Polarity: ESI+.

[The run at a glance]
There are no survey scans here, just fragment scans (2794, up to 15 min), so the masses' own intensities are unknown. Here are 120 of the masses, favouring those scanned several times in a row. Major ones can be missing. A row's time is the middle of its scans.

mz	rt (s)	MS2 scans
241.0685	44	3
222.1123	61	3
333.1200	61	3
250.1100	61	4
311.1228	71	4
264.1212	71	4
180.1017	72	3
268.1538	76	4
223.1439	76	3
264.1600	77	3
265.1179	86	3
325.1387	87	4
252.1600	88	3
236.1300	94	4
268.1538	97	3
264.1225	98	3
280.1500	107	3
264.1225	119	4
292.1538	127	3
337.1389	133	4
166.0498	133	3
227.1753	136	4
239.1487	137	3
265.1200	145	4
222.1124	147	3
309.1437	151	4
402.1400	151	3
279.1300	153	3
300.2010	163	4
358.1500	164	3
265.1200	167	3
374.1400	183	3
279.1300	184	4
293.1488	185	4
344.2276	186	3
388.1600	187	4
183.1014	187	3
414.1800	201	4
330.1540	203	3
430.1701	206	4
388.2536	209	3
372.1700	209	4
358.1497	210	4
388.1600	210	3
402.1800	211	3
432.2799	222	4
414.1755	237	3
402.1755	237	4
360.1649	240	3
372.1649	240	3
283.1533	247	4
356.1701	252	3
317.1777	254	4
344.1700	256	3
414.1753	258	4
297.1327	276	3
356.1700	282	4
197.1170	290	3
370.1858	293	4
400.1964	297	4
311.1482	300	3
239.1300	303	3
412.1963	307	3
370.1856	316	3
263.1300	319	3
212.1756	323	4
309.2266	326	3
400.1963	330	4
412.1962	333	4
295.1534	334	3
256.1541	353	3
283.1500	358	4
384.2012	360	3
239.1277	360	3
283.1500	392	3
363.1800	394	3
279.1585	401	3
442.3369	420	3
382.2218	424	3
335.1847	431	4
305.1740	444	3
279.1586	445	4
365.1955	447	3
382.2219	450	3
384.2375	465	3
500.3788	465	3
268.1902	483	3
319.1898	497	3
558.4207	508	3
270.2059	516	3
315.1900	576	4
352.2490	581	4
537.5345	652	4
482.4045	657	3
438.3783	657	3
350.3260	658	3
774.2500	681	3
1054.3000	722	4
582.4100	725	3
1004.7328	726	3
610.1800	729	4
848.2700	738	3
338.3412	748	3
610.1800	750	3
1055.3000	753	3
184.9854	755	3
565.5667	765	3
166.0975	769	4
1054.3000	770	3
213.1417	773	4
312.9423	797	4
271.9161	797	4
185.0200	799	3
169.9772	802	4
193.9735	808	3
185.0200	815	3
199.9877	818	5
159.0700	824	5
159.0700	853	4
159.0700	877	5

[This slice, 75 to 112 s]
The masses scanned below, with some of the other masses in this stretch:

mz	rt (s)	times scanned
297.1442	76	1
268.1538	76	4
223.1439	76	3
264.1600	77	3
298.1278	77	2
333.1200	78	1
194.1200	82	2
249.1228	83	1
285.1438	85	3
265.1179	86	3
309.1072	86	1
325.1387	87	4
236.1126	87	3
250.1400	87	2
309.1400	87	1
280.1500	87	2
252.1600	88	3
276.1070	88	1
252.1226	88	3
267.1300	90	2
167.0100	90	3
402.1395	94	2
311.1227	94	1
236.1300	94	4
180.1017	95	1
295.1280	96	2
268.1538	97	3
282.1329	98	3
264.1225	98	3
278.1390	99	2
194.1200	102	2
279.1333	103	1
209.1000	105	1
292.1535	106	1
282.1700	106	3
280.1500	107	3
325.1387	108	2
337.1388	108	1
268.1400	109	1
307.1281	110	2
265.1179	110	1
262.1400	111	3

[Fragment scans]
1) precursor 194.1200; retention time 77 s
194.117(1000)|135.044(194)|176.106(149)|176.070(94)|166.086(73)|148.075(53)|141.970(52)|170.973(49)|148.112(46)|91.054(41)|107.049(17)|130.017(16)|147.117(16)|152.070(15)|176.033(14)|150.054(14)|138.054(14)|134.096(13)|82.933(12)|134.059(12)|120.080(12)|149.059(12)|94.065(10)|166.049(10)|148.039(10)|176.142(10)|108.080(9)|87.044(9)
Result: Ion C11H16NO2+, likely [M+H]+ of C11H15NO2; structure open.
Peak formulas, by exact mass: 87.044 = C4H7O2+ | 91.054 = C7H7+ | 94.065 = C6H8N+ | 107.049 = C7H7O+ (C4H9NO lost) | 108.080 = C7H10N+ (C4H6O2 lost) | 120.080 = C8H10N+ (C3H6O2 lost) | 134.059 = C8H8NO+ (C3H8O lost) | 134.096 = C9H12N+ (C2H4O2 lost) | 135.044 = C8H7O2+ (C3H9N lost) | 138.054 = C7H8NO2+ (C4H8 lost) | 148.075 = C9H10NO+ (C2H6O lost) | 148.112 = C10H14N+ (CH2O2 lost) | 149.059 = C9H9O2+ (C2H7N lost) | 150.054 = C8H8NO2+ (C3H8 lost) | 152.070 = C8H10NO2+ (C3H6 lost) | 166.086 = C9H12NO2+ (C2H4 lost) | 176.106 = C11H14NO+ (H2O lost) | 194.117 = C11H16NO2+ precursor

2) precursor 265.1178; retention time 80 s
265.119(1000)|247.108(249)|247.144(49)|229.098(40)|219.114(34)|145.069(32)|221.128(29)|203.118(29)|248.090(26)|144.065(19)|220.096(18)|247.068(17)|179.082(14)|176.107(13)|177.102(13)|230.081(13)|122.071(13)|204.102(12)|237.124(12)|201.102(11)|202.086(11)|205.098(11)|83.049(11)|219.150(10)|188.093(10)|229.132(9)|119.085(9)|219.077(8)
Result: Composition C13H17N2O4+; not identified further.
Peak formulas, by exact mass: 83.049 = C5H7O+ | 144.065 = C6H10NO3+ | 176.107 = C11H14NO+ (C2H3NO3 lost) | 177.102 = C10H13N2O+ (C3H4O3 lost) | 179.082 = C9H11N2O2+ (C4H6O2 lost) | 201.102 = C12H13N2O+ (CH2O2 + H2O lost) | 202.086 = C12H12NO2+ (CH5NO2 lost) | 203.118 = C12H15N2O+ (CH2O3 lost) | 204.102 = C12H14NO2+ (CH3NO2 lost) | 220.096 = C12H14NO3+ (CH3NO lost) | 221.128 = C12H17N2O2+ (CO2 lost) | 229.098 = C13H13N2O2+ (2 H2O lost) | 230.081 = C13H12NO3+ (H2O + NH3 lost) | 237.124 = C12H17N2O3+ (CO lost) | 247.108 = C13H15N2O3+ (H2O lost) | 265.119 = C13H17N2O4+ precursor

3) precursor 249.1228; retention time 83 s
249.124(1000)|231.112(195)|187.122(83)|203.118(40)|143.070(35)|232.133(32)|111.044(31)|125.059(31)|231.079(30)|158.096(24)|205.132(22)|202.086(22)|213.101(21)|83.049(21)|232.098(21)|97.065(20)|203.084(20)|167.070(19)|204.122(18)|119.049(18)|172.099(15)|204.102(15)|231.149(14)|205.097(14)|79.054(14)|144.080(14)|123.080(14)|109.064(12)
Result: Composition C13H17N2O3+; not identified further.
Peak formulas, by exact mass: 79.054 = C6H7+ | 83.049 = C5H7O+ | 97.065 = C6H9O+ | 109.064 = C7H9O+ | 111.044 = C6H7O2+ | 119.049 = C8H7O+ | 125.059 = C7H9O2+ | 143.070 = C7H11O3+ | 144.080 = C10H10N+ | 158.096 = C11H12N+ (C2H5NO3 lost) | 167.070 = C9H11O3+ (C4H6N2 lost) | 187.122 = C12H15N2+ (CH2O3 lost) | 202.086 = C12H12NO2+ (CH5NO lost) | 203.118 = C12H15N2O+ (CH2O2 lost) | 204.102 = C12H14NO2+ (CH3NO lost) | 205.097 = C11H13N2O2+ (C2H4O lost) | 231.112 = C13H15N2O2+ (H2O lost) | 249.124 = C13H17N2O3+ precursor

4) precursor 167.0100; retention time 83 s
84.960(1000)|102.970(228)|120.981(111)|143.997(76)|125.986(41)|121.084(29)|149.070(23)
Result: Probably not a sample metabolite as such: calcium adduct ion, CaC3H8N2O2Na+.

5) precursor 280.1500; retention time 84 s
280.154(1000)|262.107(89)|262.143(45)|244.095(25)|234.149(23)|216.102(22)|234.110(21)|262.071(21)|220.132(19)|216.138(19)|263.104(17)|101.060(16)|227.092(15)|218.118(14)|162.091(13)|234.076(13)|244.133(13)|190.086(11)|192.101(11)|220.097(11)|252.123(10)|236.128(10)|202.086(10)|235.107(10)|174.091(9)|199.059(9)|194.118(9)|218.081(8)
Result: Low-mass fragments fit 101.060 C5H9O2+. No formula scored well. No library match.

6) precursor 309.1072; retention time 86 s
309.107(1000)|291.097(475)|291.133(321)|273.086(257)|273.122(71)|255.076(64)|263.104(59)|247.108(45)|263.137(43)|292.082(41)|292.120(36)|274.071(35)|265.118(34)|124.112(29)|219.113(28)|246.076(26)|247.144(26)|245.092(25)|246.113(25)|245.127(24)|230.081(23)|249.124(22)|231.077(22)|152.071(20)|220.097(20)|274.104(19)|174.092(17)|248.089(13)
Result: Ion C14H17N2O6+, likely [M+H]+ of C14H16N2O6; structure open.
Peak formulas, by exact mass: 124.112 = C8H14N+ | 152.071 = C8H10NO2+ | 219.113 = C12H15N2O2+ (C2H2O4 lost) | 220.097 = C12H14NO3+ (C2H3NO3 lost) | 230.081 = C13H12NO3+ (CH5NO3 lost) | 245.092 = C13H13N2O3+ (CH2O2 + H2O lost) | 246.076 = C13H12NO4+ (CH5NO2 lost) | 247.108 = C13H15N2O3+ (CH2O3 lost) | 255.076 = C14H11N2O3+ (3 H2O lost) | 265.118 = C13H17N2O4+ (CO2 lost) | 273.086 = C14H13N2O4+ (2 H2O lost) | 274.071 = C14H12NO5+ (H2O + NH3 lost) | 291.097 = C14H15N2O5+ (H2O lost) | 309.107 = C14H17N2O6+ precursor

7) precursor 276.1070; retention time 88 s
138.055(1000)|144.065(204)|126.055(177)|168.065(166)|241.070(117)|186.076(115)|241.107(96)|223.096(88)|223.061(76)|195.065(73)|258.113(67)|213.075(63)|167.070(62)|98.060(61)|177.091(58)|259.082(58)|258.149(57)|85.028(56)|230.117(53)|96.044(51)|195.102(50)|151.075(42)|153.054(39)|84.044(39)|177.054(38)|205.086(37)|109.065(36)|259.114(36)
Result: [M+H-H2O]+ of C11H19NO8, probably N-Acetylmuramic Acid, CC(=O)NC1C(O)OC(CO)C(O)C1OC(C)C(=O)O. Class: Organooxygen compounds.
Possible structures (probability): N-Acetylmuramic Acid, CC(=O)NC1C(O)OC(CO)C(O)C1OC(C)C(=O)O as [M+H-H2O]+, p=72% | CC(O)=NC1C2OCC(O2)C(O)C1OC(C)C(=O)O as [M+H]+, p=13% | something else, p=15%
Peak formulas, by exact mass: 85.028 = C4H5O2+ | 96.044 = C5H6NO+ | 98.060 = C5H8NO+ | 126.055 = C6H8NO2+ | 138.055 = C7H8NO2+ | 144.065 = C6H10NO3+ | 151.075 = C9H11O2+ | 167.070 = C9H11O3+ | 168.065 = C8H10NO3+ | 186.076 = C8H12NO4+ (C3H6O3 lost) | 195.065 = C10H11O4+ | 213.075 = C10H13O5+ (CH5NO2 lost) | 223.061 = C11H11O5+ (2 H2O + NH3 lost) | 241.070 = C11H13O6+ (H2O + NH3 lost) | 259.082 = C11H15O7+ (NH3 lost)

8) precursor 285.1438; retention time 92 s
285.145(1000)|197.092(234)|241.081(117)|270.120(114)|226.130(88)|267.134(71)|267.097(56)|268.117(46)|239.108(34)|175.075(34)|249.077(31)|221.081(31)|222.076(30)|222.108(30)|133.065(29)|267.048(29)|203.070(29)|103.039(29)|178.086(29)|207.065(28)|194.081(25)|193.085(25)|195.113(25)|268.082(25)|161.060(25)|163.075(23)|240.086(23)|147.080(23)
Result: Ion C13H21N2O5+, likely [M+H]+ of C13H20N2O5; structure open.
Possible structures for C13H20N2O5 [M+H]+ (probability): Palythene, CC=CNC1=C(OC)C(=NCC(=O)O)CC(O)(CO)C1, p=30% | something else, p=70%
Peak formulas, by exact mass: 103.039 = C4H7O3+ | 133.065 = C9H9O+ | 147.080 = C10H11O+ | 161.060 = C10H9O2+ | 163.075 = C10H11O2+ | 175.075 = C11H11O2+ | 178.086 = C10H12NO2+ | 193.085 = C11H13O3+ (C2H8N2O2 lost) | 194.081 = C10H12NO3+ (C3H9NO2 lost) | 195.113 = C10H15N2O2+ (C3H6O3 lost) | 197.092 = C9H13N2O3+ (C4H8O2 lost) | 203.070 = C12H11O3+ | 207.065 = C11H11O4+ | 221.081 = C12H13O4+ | 222.076 = C11H12NO4+ | 226.130 = C11H18N2O3+• | 240.086 = C11H14NO5+ (C2H7N lost) | 241.081 = C10H13N2O5+ (C3H8 lost) | 267.134 = C13H19N2O4+ (H2O lost) | 268.117 = C13H18NO5+ (NH3 lost) | 270.120 = C12H18N2O5+• | 285.145 = C13H21N2O5+ precursor

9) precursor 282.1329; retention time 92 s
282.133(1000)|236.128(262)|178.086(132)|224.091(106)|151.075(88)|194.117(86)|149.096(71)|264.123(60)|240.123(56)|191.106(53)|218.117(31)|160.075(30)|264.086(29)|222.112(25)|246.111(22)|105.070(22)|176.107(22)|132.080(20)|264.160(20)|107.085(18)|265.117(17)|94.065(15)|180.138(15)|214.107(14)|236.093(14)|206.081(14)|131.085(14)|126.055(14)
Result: Ion C14H20NO5+, likely [M+H]+ of C14H19NO5; structure open.
Possible structures for C14H19NO5 [M+H]+ (probability): CC(=O)C=CC=C(C)C1CNC(C(=O)O)C1CC(=O)O (in silico), p=22% | something else, p=78%
Peak formulas, by exact mass: 94.065 = C6H8N+ | 105.070 = C8H9+ | 107.085 = C8H11+ | 126.055 = C6H8NO2+ | 131.085 = C10H11+ | 132.080 = C9H10N+ | 149.096 = C10H13O+ | 151.075 = C9H11O2+ | 160.075 = C10H10NO+ | 176.107 = C11H14NO+ | 178.086 = C10H12NO2+ | 180.138 = C11H18NO+ | 191.106 = C12H15O2+ (C2H5NO3 lost) | 194.117 = C11H16NO2+ (C3H4O3 lost) | 206.081 = C11H12NO3+ (C3H8O2 lost) | 214.107 = C10H16NO4+ (C4H4O lost) | 218.117 = C13H16NO2+ (CH2O2 + H2O lost) | 222.112 = C12H16NO3+ (C2H4O2 lost) | 224.091 = C11H14NO4+ (C3H6O lost) | 236.128 = C13H18NO3+ (CH2O2 lost) | 240.123 = C12H18NO4+ (C2H2O lost) | 264.123 = C14H18NO4+ (H2O lost) | 282.133 = C14H20NO5+ precursor

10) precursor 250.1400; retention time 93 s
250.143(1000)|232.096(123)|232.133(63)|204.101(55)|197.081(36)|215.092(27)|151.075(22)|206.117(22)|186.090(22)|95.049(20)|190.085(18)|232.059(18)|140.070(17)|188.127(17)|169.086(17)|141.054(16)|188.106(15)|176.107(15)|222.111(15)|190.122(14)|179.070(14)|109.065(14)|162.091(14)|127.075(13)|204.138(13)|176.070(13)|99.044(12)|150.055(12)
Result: Low-mass fragments fit 169.086 C9H13O3+, 141.054 C7H9O3+, 140.070 C7H10NO2+, 127.075 C7H11O2+, 109.065 C7H9O+, 99.044 C5H7O2+, 95.049 C6H7O+. No formula scored well. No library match.

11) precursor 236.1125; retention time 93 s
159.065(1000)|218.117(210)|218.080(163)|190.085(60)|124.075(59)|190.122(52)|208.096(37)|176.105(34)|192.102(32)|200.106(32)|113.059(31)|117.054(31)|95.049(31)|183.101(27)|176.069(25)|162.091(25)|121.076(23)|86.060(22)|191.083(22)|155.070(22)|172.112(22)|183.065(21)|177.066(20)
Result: [M+NH4]+ of C9H14O6, probably triacetin, CC(=O)OCC(COC(C)=O)OC(C)=O.
Possible structures for C9H14O6 [M+NH4]+ (probability): triacetin, CC(=O)OCC(COC(C)=O)OC(C)=O, p=79% | 1,1-diacetyloxypropan-2-yl acetate, CC(=O)OC(C)C(OC(C)=O)OC(C)=O, p=4% | something else, p=17%
Peak formulas, by exact mass: 159.065 = C7H11O4+ (C2H7NO2 lost)

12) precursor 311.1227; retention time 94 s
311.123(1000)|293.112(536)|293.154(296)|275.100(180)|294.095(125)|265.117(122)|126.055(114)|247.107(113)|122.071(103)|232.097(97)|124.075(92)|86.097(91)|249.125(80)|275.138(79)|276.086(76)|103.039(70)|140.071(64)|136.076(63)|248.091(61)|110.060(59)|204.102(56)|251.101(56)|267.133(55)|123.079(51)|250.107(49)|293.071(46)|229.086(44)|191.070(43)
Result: Composition C14H19N2O6+; not identified further.
Peak formulas, by exact mass: 86.097 = C5H12N+ | 103.039 = C4H7O3+ | 110.060 = C6H8NO+ | 124.075 = C7H10NO+ | 126.055 = C6H8NO2+ | 136.076 = C8H10NO+ | 140.071 = C7H10NO2+ | 191.070 = C11H11O3+ | 204.102 = C12H14NO2+ | 232.097 = C13H14NO3+ (CH5NO3 lost) | 247.107 = C13H15N2O3+ (CH2O2 + H2O lost) | 248.091 = C13H14NO4+ (CH5NO2 lost) | 250.107 = C13H16NO4+ (CH3NO2 lost) | 251.101 = C12H15N2O4+ (C2H4O2 lost) | 265.117 = C13H17N2O4+ (CH2O2 lost) | 267.133 = C13H19N2O4+ (CO2 lost) | 276.086 = C14H14NO5+ (H2O + NH3 lost) | 293.112 = C14H17N2O5+ (H2O lost) | 311.123 = C14H19N2O6+ precursor

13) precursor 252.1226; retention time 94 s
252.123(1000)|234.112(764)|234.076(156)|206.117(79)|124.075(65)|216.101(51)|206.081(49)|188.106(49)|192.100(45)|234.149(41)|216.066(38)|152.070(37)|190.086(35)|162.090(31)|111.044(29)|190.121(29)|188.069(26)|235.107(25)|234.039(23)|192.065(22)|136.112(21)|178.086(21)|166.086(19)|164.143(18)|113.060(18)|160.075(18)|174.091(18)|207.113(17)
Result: Ion C13H18NO4+, likely [M+H]+ of C13H17NO4; structure open.
Peak formulas, by exact mass: 124.075 = C7H10NO+ | 152.070 = C8H10NO2+ | 162.090 = C10H12NO+ (C3H6O3 lost) | 188.106 = C12H14NO+ (CH2O2 + H2O lost) | 190.086 = C11H12NO2+ (C2H6O2 lost) | 206.081 = C11H12NO3+ (C2H6O lost) | 206.117 = C12H16NO2+ (CH2O2 lost) | 216.101 = C13H14NO2+ (2 H2O lost) | 234.112 = C13H16NO3+ (H2O lost) | 252.123 = C13H18NO4+ precursor

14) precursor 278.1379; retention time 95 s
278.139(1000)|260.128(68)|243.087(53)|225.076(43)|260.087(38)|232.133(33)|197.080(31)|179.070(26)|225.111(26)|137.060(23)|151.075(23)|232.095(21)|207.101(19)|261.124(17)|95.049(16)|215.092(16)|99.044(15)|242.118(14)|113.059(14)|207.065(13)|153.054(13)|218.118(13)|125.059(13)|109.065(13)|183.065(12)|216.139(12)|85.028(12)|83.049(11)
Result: Composition C15H20NO4+; not identified further.
Peak formulas, by exact mass: 83.049 = C5H7O+ | 85.028 = C4H5O2+ | 95.049 = C6H7O+ | 99.044 = C5H7O2+ | 109.065 = C7H9O+ | 113.059 = C6H9O2+ | 125.059 = C7H9O2+ | 137.060 = C8H9O2+ | 151.075 = C9H11O2+ | 153.054 = C8H9O3+ | 179.070 = C10H11O3+ (C5H9NO lost) | 183.065 = C9H11O4+ (C6H9N lost) | 197.080 = C10H13O4+ (C5H7N lost) | 207.065 = C11H11O4+ (C4H9N lost) | 207.101 = C12H15O3+ (C3H5NO lost) | 216.139 = C14H18NO+ (CH2O3 lost) | 218.118 = C13H16NO2+ (C2H4O2 lost) | 225.111 = C12H17O4+ (C3H3N lost) | 232.133 = C14H18NO2+ (CH2O2 lost) | 242.118 = C15H16NO2+ (2 H2O lost) | 260.128 = C15H18NO3+ (H2O lost) | 278.139 = C15H20NO4+ precursor

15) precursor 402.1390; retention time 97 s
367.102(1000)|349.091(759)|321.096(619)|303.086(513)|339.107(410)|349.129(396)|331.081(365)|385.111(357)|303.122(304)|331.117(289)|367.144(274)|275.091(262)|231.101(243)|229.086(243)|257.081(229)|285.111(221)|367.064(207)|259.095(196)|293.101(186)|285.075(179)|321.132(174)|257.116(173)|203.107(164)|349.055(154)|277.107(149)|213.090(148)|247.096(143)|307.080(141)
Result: Ion C17H24NO10+, likely [M+NH4]+ of C17H20O10; structure open.
Peak formulas, by exact mass: 203.107 = C13H15O2+ | 213.090 = C14H13O2+ | 229.086 = C14H13O3+ | 231.101 = C14H15O3+ | 247.096 = C14H15O4+ | 257.081 = C15H13O4+ | 257.116 = C16H17O3+ | 259.095 = C15H15O4+ | 275.091 = C15H15O5+ | 277.107 = C15H17O5+ | 285.075 = C16H13O5+ | 293.101 = C15H17O6+ | 303.086 = C16H15O6+ | 307.080 = C15H15O7+ | 321.096 = C16H17O7+ | 331.081 = C17H15O7+ | 339.107 = C16H19O8+ (CH5NO2 lost) | 349.091 = C17H17O8+ (2 H2O + NH3 lost) | 367.102 = C17H19O9+ (H2O + NH3 lost)

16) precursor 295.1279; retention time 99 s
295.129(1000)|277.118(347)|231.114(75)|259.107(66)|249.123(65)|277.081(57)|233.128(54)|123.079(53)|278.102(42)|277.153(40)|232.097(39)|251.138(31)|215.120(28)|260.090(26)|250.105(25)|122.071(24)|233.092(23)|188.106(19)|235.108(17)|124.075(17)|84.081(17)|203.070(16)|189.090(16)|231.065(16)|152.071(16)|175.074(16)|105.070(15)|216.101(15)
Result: Composition C14H19N2O5+; not identified further.
Peak formulas, by exact mass: 84.081 = C5H10N+ | 105.070 = C8H9+ | 124.075 = C7H10NO+ | 152.071 = C8H10NO2+ | 175.074 = C11H11O2+ | 188.106 = C12H14NO+ | 189.090 = C12H13O2+ | 203.070 = C12H11O3+ (C2H8N2O2 lost) | 216.101 = C13H14NO2+ (CH5NO3 lost) | 231.065 = C13H11O4+ | 232.097 = C13H14NO3+ (CH5NO2 lost) | 233.092 = C12H13N2O3+ (C2H6O2 lost) | 233.128 = C13H17N2O2+ (CH2O3 lost) | 249.123 = C13H17N2O3+ (CH2O2 lost) | 251.138 = C13H19N2O3+ (CO2 lost) | 259.107 = C14H15N2O3+ (2 H2O lost) | 277.118 = C14H17N2O4+ (H2O lost) | 278.102 = C14H16NO5+ (NH3 lost) | 295.129 = C14H19N2O5+ precursor

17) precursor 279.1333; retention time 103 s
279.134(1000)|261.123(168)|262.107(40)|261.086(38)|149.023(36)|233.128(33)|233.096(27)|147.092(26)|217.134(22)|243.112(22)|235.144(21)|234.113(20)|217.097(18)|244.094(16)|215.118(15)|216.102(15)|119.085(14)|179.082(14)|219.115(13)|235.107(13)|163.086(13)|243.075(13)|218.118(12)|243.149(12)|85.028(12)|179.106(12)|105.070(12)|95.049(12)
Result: Composition C14H19N2O4+; not identified further.
Peak formulas, by exact mass: 85.028 = C4H5O2+ | 95.049 = C6H7O+ | 105.070 = C8H9+ | 119.085 = C9H11+ | 147.092 = C9H11N2+ | 149.023 = C8H5O3+ | 163.086 = C9H11N2O+ | 179.082 = C9H11N2O2+ | 179.106 = C11H15O2+ | 215.118 = C13H15N2O+ (CH2O2 + H2O lost) | 216.102 = C13H14NO2+ (CH5NO2 lost) | 217.097 = C12H13N2O2+ (C2H6O2 lost) | 217.134 = C13H17N2O+ (CH2O3 lost) | 218.118 = C13H16NO2+ (CH3NO2 lost) | 233.128 = C13H17N2O2+ (CH2O2 lost) | 234.113 = C13H16NO3+ (CH3NO lost) | 235.107 = C12H15N2O3+ (C2H4O lost) | 235.144 = C13H19N2O2+ (CO2 lost) | 243.112 = C14H15N2O2+ (2 H2O lost) | 261.123 = C14H17N2O3+ (H2O lost) | 262.107 = C14H16NO4+ (NH3 lost) | 279.134 = C14H19N2O4+ precursor

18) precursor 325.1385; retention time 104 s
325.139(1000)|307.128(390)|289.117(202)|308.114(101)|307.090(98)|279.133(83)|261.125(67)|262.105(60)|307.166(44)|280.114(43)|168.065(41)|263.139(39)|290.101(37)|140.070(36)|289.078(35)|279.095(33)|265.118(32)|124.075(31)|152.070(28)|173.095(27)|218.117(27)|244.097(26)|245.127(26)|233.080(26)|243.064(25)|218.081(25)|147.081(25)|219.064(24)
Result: Composition C15H21N2O6+; not identified further.
Peak formulas, by exact mass: 124.075 = C7H10NO+ | 140.070 = C7H10NO2+ | 147.081 = C10H11O+ | 152.070 = C8H10NO2+ | 168.065 = C8H10NO3+ | 173.095 = C12H13O+ | 218.081 = C12H12NO3+ | 218.117 = C13H16NO2+ | 219.064 = C12H11O4+ | 233.080 = C13H13O4+ (C2H8N2O2 lost) | 243.064 = C14H11O4+ | 244.097 = C14H14NO3+ | 263.139 = C14H19N2O3+ (CH2O3 lost) | 265.118 = C13H17N2O4+ (C2H4O2 lost) | 279.133 = C14H19N2O4+ (CH2O2 lost) | 289.117 = C15H17N2O4+ (2 H2O lost) | 290.101 = C15H16NO5+ (H2O + NH3 lost) | 307.128 = C15H19N2O5+ (H2O lost) | 325.139 = C15H21N2O6+ precursor

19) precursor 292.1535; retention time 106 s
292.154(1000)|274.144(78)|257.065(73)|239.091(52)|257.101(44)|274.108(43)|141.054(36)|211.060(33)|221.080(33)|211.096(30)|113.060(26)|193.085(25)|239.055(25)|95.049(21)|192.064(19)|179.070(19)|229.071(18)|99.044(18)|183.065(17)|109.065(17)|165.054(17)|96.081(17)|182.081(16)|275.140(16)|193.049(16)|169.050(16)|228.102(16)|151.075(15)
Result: Composition C16H22NO4+; not identified further.
Peak formulas, by exact mass: 95.049 = C6H7O+ | 96.081 = C6H10N+ | 99.044 = C5H7O2+ | 109.065 = C7H9O+ | 113.060 = C6H9O2+ | 141.054 = C7H9O3+ | 151.075 = C9H11O2+ | 165.054 = C9H9O3+ | 169.050 = C8H9O4+ | 179.070 = C10H11O3+ | 182.081 = C9H12NO3+ | 183.065 = C9H11O4+ | 192.064 = C10H10NO3+ | 193.049 = C10H9O4+ (C6H13N lost) | 193.085 = C11H13O3+ (C5H9NO lost) | 211.096 = C11H15O4+ (C5H7N lost) | 221.080 = C12H13O4+ (C4H9N lost) | 228.102 = C14H14NO2+ | 274.144 = C16H20NO3+ (H2O lost) | 292.154 = C16H22NO4+ precursor

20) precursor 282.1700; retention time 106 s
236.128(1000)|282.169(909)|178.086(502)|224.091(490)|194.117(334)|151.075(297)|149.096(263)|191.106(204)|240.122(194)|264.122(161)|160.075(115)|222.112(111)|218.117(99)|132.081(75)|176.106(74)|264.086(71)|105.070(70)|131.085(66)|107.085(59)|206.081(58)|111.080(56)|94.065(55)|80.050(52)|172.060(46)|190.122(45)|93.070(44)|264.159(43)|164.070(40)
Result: Composition C15H24NO4+; not identified further.
Peak formulas, by exact mass: 80.050 = C5H6N+ | 93.070 = C7H9+ | 94.065 = C6H8N+ | 105.070 = C8H9+ | 107.085 = C8H11+ | 111.080 = C7H11O+ | 131.085 = C10H11+ | 132.081 = C9H10N+ | 149.096 = C10H13O+ | 151.075 = C9H11O2+ | 164.070 = C9H10NO2+ | 172.060 = C7H10NO4+ | 176.106 = C11H14NO+ | 178.086 = C10H12NO2+ | 190.122 = C12H16NO+ (C3H8O3 lost) | 191.106 = C12H15O2+ (C3H9NO2 lost) | 194.117 = C11H16NO2+ (C4H8O2 lost) | 218.117 = C13H16NO2+ | 222.112 = C12H16NO3+ (C3H8O lost) | 224.091 = C11H14NO4+ (C4H10 lost) | 236.128 = C13H18NO3+ (C2H6O lost) | 240.122 = C12H18NO4+ (C3H6 lost) | 264.159 = C15H22NO3+ (H2O lost) | 282.169 = C15H24NO4+ precursor

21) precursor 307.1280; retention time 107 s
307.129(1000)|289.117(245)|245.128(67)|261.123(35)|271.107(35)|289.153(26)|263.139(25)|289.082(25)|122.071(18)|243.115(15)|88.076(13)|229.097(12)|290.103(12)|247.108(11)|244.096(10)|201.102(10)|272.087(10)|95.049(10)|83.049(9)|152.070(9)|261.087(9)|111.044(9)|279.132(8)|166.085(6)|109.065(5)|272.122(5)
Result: Composition C15H19N2O5+; not identified further.
Peak formulas, by exact mass: 88.076 = C4H10NO+ | 229.097 = C13H13N2O2+ (C2H6O3 lost) | 244.096 = C14H14NO3+ (CH5NO2 lost) | 245.128 = C14H17N2O2+ (CH2O3 lost) | 261.123 = C14H17N2O3+ (CH2O2 lost) | 263.139 = C14H19N2O3+ (CO2 lost) | 271.107 = C15H15N2O3+ (2 H2O lost) | 289.117 = C15H17N2O4+ (H2O lost) | 307.129 = C15H19N2O5+ precursor

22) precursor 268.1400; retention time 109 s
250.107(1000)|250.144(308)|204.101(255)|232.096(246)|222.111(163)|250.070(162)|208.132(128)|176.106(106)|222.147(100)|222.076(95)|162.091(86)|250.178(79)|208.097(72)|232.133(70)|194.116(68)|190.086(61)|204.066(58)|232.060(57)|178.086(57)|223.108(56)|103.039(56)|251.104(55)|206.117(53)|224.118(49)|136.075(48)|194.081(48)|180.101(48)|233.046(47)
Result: Low-mass fragments fit 162.091 C10H12NO+, 103.039 C4H7O3+. No formula scored well. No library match.

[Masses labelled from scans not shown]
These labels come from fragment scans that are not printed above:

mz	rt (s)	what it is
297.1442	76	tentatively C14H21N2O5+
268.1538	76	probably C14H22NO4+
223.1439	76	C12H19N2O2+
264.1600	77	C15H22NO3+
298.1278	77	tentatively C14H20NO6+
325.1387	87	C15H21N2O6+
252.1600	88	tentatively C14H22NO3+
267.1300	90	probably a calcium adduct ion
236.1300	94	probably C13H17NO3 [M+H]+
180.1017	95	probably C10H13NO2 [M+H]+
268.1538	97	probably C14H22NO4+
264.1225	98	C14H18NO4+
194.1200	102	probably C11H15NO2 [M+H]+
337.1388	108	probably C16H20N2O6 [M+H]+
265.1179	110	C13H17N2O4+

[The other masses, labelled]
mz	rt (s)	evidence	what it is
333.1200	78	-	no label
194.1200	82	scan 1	probably C11H15NO2 [M+H]+
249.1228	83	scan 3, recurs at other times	C13H17N2O3+ (perhaps background, or a peak's tail)
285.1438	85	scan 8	probably C13H20N2O5 [M+H]+
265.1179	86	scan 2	C13H17N2O4+
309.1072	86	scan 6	probably C14H16N2O6 [M+H]+
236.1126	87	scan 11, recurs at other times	likely triacetin, C9H14O6 [M+NH4]+ (perhaps background, or a peak's tail)
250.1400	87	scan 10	no label
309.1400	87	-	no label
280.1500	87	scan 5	no label
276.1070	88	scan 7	likely N-Acetylmuramic Acid, C11H19NO8 [M+H-H2O]+
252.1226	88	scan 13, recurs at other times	probably C13H17NO4 [M+H]+ (perhaps background, or a peak's tail)
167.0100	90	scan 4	probably a calcium adduct ion
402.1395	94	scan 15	probably C17H20O10 [M+NH4]+
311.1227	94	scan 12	C14H19N2O6+
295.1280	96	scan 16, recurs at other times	C14H19N2O5+ (perhaps background, or a peak's tail)
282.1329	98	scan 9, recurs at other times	probably C14H19NO5 [M+H]+ (perhaps background, or a peak's tail)
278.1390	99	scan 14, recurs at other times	C15H20NO4+ (perhaps background, or a peak's tail)
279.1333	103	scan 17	C14H19N2O4+
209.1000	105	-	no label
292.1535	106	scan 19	C16H22NO4+
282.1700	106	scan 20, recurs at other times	C15H24NO4+ (perhaps background, or a peak's tail)
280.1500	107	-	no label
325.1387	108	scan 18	C15H21N2O6+
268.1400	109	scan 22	no label
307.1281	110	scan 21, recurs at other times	C15H19N2O5+ (perhaps background, or a peak's tail)
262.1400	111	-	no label